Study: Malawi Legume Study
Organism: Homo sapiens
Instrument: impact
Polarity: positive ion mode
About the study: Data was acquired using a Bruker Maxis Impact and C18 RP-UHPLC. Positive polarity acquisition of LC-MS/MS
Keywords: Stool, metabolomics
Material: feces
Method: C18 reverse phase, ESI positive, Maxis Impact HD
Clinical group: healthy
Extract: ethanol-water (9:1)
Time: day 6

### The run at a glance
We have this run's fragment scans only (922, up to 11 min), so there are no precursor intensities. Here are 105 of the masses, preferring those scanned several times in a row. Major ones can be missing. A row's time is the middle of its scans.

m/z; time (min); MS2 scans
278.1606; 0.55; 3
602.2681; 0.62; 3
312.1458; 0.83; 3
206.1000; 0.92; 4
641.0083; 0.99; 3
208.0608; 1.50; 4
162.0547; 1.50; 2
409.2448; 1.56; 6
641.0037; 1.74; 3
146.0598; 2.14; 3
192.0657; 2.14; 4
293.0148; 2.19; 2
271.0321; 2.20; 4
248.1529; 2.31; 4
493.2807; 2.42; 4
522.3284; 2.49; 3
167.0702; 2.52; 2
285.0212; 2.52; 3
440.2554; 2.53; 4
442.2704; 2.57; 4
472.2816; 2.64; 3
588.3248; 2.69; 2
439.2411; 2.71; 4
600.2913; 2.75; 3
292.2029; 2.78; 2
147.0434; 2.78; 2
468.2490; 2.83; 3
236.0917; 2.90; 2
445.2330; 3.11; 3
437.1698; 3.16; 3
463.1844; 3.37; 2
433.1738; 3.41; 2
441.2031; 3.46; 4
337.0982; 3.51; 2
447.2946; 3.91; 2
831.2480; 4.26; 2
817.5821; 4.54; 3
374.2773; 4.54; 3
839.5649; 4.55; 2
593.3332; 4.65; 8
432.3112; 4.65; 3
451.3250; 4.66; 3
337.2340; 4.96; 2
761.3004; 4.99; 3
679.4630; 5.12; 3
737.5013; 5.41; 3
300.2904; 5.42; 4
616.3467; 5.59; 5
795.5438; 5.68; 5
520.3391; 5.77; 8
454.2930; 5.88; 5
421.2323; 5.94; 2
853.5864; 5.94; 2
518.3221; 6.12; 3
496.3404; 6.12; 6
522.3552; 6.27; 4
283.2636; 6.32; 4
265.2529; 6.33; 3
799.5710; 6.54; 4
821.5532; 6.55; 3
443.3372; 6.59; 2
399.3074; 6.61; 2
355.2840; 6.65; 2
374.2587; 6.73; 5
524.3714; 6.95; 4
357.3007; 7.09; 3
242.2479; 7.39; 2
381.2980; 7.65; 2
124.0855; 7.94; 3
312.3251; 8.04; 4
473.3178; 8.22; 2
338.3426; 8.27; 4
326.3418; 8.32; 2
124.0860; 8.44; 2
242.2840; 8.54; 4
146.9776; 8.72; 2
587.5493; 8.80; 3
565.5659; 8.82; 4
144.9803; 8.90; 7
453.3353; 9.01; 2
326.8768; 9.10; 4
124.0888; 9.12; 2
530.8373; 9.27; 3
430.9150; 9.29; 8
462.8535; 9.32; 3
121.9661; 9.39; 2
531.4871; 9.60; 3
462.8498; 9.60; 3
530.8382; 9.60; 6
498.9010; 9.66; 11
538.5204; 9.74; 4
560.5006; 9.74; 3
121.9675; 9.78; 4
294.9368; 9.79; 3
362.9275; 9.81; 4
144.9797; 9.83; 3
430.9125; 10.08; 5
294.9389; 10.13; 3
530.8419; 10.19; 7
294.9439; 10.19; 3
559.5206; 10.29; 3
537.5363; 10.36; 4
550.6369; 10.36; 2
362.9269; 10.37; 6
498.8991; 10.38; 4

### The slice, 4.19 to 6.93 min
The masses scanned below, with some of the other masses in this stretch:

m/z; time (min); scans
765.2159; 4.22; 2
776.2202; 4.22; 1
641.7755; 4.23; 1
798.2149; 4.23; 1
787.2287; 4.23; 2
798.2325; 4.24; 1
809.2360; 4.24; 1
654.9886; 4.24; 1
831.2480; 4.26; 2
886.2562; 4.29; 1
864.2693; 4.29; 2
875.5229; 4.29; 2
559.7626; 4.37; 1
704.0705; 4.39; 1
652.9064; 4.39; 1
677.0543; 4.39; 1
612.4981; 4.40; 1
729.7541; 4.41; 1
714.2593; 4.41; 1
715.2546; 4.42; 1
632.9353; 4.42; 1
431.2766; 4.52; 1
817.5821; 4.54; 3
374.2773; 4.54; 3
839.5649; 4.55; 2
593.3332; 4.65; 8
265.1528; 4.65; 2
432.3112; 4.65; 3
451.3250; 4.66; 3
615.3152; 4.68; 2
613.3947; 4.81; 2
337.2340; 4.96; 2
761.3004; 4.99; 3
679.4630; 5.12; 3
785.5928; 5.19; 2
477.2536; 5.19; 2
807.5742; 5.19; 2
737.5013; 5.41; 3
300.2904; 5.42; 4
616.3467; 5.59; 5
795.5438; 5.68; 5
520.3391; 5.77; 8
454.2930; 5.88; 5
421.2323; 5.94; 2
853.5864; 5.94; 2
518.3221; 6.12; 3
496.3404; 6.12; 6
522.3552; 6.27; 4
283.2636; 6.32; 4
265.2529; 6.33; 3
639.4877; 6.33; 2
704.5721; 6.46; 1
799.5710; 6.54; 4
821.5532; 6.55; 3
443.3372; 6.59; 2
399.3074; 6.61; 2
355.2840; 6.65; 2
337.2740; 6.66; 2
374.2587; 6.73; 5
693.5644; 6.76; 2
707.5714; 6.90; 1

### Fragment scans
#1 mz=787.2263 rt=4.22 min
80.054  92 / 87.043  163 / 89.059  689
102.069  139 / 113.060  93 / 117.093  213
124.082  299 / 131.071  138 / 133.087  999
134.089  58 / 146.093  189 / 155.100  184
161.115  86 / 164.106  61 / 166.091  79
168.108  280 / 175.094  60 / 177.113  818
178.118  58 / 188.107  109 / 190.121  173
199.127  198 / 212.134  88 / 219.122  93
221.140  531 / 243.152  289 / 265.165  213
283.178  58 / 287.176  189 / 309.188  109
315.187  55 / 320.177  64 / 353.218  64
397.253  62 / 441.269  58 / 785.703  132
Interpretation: Fragments with one fitting formula: 89.059 C4H9O2+, 87.043 C4H7O2+. Commonly read as 89.059 (polyethylene glycol unit), though other structures fit. Formula: undetermined. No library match.

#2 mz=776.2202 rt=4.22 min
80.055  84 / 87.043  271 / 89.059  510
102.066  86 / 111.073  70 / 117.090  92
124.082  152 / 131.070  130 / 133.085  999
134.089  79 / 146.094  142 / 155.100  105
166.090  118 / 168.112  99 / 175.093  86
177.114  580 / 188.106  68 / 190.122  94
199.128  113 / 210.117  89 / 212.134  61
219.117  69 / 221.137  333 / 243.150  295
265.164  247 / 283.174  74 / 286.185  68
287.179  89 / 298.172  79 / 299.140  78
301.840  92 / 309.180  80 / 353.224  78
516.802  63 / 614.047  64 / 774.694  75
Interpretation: Ion formula probably C32H42NO21+. This scan alone may not settle the call.
Peaks: 287.179: C22H23+ | 283.174: C12H27O7+ | 265.164: C12H25O6+ | 221.137: C10H21O5+ | 219.117: C17H15+ | 190.122: C12H16NO+ | 188.106: C12H14NO+ | 177.114: C8H17O4+ | 133.085: C6H13O3+ | 131.070: C6H11O3+ | 117.090: C6H13O2+ | 89.059: C4H9O2+

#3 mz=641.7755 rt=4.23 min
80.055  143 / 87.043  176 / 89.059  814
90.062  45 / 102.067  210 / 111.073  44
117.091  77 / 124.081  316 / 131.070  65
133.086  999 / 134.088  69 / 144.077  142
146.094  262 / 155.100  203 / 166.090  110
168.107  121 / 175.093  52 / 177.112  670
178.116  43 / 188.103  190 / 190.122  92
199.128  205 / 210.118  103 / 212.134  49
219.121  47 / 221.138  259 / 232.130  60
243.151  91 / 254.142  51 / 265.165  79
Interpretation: Fragments with one fitting formula: 89.059 C4H9O2+, 87.043 C4H7O2+. Commonly read as 89.059 (polyethylene glycol unit), though other structures fit. Formula: undetermined. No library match.

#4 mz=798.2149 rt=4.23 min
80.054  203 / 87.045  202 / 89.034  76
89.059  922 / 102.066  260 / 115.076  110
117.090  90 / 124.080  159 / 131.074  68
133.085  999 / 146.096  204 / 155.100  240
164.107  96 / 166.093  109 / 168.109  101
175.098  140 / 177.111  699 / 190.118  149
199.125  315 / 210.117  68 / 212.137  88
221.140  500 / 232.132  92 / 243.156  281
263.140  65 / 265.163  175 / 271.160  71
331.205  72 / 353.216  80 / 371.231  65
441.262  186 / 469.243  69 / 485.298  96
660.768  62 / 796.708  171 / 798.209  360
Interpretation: Fragments with one fitting formula: 89.059 C4H9O2+, 87.045 C4H7O2+. Commonly read as 89.059 (polyethylene glycol unit), though other structures fit. Formula: undetermined. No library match.

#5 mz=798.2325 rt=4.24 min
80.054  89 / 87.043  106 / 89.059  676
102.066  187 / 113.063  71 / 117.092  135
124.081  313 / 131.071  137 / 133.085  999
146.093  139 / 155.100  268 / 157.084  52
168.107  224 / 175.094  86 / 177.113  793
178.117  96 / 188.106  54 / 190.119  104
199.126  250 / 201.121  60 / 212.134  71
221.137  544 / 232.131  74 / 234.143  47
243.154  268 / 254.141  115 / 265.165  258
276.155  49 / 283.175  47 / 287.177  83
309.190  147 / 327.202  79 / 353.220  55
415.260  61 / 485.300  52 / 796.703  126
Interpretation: Fragments with one fitting formula: 89.059 C4H9O2+, 87.043 C4H7O2+. Commonly read as 89.059 (polyethylene glycol unit), though other structures fit. Formula: undetermined. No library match.

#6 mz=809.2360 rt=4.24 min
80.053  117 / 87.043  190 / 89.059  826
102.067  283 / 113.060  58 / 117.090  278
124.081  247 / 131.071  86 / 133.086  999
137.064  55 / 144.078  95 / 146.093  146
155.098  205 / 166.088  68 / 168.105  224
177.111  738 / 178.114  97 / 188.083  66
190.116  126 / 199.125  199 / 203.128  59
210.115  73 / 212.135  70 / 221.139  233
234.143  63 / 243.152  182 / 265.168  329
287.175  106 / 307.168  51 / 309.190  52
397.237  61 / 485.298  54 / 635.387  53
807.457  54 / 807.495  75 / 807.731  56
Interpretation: Fragments with one fitting formula: 89.059 C4H9O2+, 87.043 C4H7O2+. Commonly read as 89.059 (polyethylene glycol unit), though other structures fit. Formula: undetermined. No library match.

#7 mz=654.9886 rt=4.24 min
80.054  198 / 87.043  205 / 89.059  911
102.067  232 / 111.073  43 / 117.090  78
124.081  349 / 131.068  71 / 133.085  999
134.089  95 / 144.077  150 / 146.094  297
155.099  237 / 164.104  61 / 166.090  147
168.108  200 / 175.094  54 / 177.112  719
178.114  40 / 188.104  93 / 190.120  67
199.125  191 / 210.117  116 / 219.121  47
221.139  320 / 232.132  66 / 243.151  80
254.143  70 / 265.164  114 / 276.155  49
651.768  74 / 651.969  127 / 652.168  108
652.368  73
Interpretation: Fragments with one fitting formula: 89.059 C4H9O2+, 87.043 C4H7O2+. Commonly read as 89.059 (polyethylene glycol unit), though other structures fit. Formula: undetermined. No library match.

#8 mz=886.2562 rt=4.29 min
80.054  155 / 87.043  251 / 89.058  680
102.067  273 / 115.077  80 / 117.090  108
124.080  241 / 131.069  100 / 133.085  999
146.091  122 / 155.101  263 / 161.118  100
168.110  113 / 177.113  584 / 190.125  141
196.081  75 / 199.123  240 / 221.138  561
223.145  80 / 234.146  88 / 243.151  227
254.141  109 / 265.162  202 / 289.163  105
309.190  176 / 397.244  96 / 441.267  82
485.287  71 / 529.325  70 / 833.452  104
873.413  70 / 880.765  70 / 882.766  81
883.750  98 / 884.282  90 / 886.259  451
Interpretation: Fragments with one fitting formula: 146.091 C5H12N3O2+, 87.043 C4H7O2+. Formula: undetermined. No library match.

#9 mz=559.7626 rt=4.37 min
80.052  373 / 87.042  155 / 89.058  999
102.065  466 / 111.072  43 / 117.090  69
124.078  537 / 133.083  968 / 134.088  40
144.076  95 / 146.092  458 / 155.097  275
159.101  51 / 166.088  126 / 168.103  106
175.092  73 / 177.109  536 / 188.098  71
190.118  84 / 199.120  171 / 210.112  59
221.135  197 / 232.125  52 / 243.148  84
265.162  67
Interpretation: Fragments with one fitting formula: 146.092 C5H12N3O2+, 102.065 C3H8N3O+. Formula: undetermined. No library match.

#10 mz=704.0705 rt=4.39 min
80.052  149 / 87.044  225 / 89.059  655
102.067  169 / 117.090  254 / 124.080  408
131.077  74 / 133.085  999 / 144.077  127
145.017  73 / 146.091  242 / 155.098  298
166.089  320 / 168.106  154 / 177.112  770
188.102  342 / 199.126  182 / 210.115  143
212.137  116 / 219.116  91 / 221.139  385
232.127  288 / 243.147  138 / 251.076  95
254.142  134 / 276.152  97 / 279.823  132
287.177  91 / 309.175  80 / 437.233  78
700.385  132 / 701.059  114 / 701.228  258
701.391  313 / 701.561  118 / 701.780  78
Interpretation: Fragments with one fitting formula: 89.059 C4H9O2+, 87.044 C4H7O2+. Commonly read as 89.059 (polyethylene glycol unit), though other structures fit. Formula: undetermined. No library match.

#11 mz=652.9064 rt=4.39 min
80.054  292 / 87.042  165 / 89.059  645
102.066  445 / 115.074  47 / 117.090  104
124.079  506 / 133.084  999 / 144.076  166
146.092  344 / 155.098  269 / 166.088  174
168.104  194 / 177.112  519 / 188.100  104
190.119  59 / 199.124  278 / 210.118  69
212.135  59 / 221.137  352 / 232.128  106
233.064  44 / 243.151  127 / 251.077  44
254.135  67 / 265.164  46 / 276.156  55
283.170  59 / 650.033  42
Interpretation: Fragments with one fitting formula: 146.092 C5H12N3O2+, 89.059 C4H9O2+. Commonly read as 89.059 (polyethylene glycol unit), though other structures fit. Formula: undetermined. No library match.

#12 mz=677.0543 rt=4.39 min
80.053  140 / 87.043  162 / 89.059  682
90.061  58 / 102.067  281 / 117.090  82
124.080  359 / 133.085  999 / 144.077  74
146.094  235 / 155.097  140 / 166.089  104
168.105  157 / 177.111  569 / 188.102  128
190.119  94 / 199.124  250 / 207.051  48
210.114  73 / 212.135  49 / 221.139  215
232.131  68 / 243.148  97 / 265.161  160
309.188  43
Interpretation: Fragments with one fitting formula: 89.059 C4H9O2+, 87.043 C4H7O2+. Commonly read as 89.059 (polyethylene glycol unit), though other structures fit. Formula: undetermined. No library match.

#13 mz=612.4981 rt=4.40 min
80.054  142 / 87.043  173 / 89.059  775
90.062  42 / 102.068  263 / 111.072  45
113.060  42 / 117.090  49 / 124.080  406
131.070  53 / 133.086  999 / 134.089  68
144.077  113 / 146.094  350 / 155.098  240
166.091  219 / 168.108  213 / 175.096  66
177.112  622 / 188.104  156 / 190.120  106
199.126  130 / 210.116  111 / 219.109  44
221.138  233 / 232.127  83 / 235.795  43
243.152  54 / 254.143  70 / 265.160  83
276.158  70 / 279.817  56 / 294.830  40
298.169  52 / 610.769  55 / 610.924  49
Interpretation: Fragments with one fitting formula: 89.059 C4H9O2+, 87.043 C4H7O2+. Commonly read as 89.059 (polyethylene glycol unit), though other structures fit. Formula: undetermined. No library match.

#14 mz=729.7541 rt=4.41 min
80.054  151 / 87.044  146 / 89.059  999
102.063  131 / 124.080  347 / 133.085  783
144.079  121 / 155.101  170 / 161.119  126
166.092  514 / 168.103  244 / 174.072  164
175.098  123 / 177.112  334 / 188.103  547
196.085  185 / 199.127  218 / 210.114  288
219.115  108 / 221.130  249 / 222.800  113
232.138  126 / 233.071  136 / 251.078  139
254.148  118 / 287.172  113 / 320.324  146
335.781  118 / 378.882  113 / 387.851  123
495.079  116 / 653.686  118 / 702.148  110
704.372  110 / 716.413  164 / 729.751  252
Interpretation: Fragments with one fitting formula: 89.059 C4H9O2+, 87.044 C4H7O2+. Commonly read as 89.059 (polyethylene glycol unit), though other structures fit. Formula: undetermined. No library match.

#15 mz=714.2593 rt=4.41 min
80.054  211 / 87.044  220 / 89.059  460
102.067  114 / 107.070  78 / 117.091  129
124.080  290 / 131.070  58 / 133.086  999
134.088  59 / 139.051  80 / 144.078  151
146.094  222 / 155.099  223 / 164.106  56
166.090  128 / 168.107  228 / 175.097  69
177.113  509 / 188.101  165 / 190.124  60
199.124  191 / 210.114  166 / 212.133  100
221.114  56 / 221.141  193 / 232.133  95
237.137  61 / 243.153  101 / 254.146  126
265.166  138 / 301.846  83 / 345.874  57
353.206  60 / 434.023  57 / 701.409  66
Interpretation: Fragments with one fitting formula: 107.070 C4H11O3+, 89.059 C4H9O2+, 87.044 C4H7O2+. Commonly read as 89.059 (polyethylene glycol unit), though other structures fit. Formula: undetermined. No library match.

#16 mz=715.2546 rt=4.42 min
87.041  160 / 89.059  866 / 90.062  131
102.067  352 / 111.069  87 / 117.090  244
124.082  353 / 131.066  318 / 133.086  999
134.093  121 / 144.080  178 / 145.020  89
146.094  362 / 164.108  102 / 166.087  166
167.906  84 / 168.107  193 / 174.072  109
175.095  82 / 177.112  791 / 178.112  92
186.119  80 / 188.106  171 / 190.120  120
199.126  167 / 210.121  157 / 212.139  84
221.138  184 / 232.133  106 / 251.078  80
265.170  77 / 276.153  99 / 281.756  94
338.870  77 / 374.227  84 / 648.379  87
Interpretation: Fragments with one fitting formula: 164.108 C10H14NO+, 89.059 C4H9O2+. Commonly read as 89.059 (polyethylene glycol unit), though other structures fit. Formula: undetermined. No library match.

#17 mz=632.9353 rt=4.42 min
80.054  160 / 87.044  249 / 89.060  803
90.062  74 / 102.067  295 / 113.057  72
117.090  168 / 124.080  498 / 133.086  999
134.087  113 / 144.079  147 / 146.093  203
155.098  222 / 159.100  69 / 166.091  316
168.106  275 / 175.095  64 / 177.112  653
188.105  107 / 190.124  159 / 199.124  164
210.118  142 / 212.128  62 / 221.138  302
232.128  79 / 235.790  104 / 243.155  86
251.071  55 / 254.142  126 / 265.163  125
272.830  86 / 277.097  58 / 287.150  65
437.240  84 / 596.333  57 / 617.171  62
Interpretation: Fragments with one fitting formula: 89.060 C4H9O2+, 87.044 C4H7O2+. Commonly read as 89.060 (polyethylene glycol unit), though other structures fit. Formula: undetermined. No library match.

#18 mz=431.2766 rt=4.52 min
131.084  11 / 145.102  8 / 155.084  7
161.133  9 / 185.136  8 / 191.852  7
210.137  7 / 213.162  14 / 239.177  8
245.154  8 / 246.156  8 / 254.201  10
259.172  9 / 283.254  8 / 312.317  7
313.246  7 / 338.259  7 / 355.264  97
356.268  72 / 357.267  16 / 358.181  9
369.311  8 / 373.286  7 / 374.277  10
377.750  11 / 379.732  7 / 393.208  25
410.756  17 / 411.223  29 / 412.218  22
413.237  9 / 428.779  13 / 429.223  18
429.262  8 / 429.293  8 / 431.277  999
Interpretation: Ion formula C24H40NaO5+; adduct and structure open.
Peaks: 431.277: precursor | 355.264: C24H35O2+ | 245.154: C16H21O2+ | 161.133: C12H17+ | 145.102: C11H13+

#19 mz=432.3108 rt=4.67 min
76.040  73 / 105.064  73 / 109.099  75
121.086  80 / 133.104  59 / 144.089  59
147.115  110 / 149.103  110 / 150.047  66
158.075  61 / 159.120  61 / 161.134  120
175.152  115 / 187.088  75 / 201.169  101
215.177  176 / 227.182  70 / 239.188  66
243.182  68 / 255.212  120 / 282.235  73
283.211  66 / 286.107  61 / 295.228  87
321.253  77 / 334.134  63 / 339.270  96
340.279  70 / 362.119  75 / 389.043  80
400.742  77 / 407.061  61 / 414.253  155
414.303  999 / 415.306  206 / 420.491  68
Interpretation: Ion formula C26H42NO4+; adduct and structure open.
Peaks: 414.303: C26H40NO3+ | 339.270: C24H35O+ | 295.228: C18H31O3+ | 255.212: C19H27+ | 161.134: C12H17+ | 121.086: C5H13O3+ | 76.040: C2H6NO2+

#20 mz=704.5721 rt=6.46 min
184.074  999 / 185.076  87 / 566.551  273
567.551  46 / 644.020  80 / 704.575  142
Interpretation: Tentatively the lipid SM 33:2;O2 (C38H75N2O6P, [M+NH4]+).
Peaks: 704.575: precursor | 184.074: C5H15NO4P+

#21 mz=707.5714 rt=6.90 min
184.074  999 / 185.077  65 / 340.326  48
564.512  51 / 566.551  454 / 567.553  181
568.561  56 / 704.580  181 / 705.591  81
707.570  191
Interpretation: Ion formula probably C38H80N2O7P+.
Peaks: 707.570: precursor | 566.551: C36H72NO3+ | 564.512: C32H71NO4P+ | 184.074: C5H15NO4P+

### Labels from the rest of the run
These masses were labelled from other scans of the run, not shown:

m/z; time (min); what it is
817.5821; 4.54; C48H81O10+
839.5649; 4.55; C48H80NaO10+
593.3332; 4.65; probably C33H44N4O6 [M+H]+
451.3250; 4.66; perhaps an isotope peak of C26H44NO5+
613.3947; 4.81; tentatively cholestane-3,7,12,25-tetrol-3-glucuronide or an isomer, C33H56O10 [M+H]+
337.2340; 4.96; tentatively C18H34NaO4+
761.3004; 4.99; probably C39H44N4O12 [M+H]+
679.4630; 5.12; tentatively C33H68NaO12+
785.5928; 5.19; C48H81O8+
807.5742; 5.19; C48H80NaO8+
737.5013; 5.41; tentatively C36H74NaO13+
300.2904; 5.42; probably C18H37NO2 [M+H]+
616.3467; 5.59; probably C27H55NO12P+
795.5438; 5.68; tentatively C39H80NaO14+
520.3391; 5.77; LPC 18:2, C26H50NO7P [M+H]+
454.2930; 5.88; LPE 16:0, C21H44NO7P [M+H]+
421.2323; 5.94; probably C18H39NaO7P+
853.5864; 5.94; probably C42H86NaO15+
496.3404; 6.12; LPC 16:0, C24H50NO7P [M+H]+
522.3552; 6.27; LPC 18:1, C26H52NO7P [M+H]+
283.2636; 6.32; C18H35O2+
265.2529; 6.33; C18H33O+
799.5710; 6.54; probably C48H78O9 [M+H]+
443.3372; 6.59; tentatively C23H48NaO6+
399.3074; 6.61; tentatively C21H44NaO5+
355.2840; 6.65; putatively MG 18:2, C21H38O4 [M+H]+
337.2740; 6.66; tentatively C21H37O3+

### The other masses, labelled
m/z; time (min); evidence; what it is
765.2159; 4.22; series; likely an ethoxylated polymer, one of a series with steps of C2H4O
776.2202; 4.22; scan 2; tentatively C32H42NO21+, in a PEG-type series, so probably a contaminant
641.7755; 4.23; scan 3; unlabelled
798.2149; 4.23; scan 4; unlabelled
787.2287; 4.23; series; likely an ethoxylated polymer, one of a series with steps of C2H4O
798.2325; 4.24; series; likely an ethoxylated polymer, one of a series with steps of C2H4O
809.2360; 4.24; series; likely an ethoxylated polymer, one of a series with steps of C2H4O
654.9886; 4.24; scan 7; unlabelled
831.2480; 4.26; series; likely an ethoxylated polymer, one of a series with steps of C2H4O
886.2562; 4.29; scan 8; unlabelled
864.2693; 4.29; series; likely an ethoxylated polymer, one of a series with steps of C2H4O
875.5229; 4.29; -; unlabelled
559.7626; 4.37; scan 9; unlabelled
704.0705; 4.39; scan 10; unlabelled
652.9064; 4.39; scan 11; unlabelled
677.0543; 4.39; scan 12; unlabelled
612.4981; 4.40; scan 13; unlabelled
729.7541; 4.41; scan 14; unlabelled
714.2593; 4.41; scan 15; unlabelled
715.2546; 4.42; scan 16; unlabelled
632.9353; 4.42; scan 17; unlabelled
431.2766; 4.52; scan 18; C24H40NaO5+
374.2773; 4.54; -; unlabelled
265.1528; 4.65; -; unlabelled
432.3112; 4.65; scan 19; C26H42NO4+
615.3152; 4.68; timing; probably [M+Na]+ of the molecule that gives 593.3332 (C33H44N4O6)
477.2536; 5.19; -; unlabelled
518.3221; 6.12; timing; probably [M+Na]+ of the molecule that gives 496.3404 (LPC 16:0)
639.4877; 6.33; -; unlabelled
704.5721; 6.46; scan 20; tentatively SM 33:2;O2, C38H75N2O6P [M+NH4]+
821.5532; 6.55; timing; probably [M+Na]+ of the molecule that gives 799.5710 (C48H78O9)
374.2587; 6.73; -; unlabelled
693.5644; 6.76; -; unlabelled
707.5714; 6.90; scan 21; tentatively C38H80N2O7P+

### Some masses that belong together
- At 4.65 min, 2 masses probably come from one molecule, C33H44N4O6: 593.3332 [M+H]+ and 615.3152 [M+Na]+.
- At 6.12 min, 2 masses probably come from one molecule, LPC 16:0 (C24H50NO7P): 496.3404 [M+H]+ and 518.3221 [M+Na]+.
- At 6.54 min, 2 masses probably come from one molecule, C48H78O9: 799.5710 [M+H]+ and 821.5532 [M+Na]+.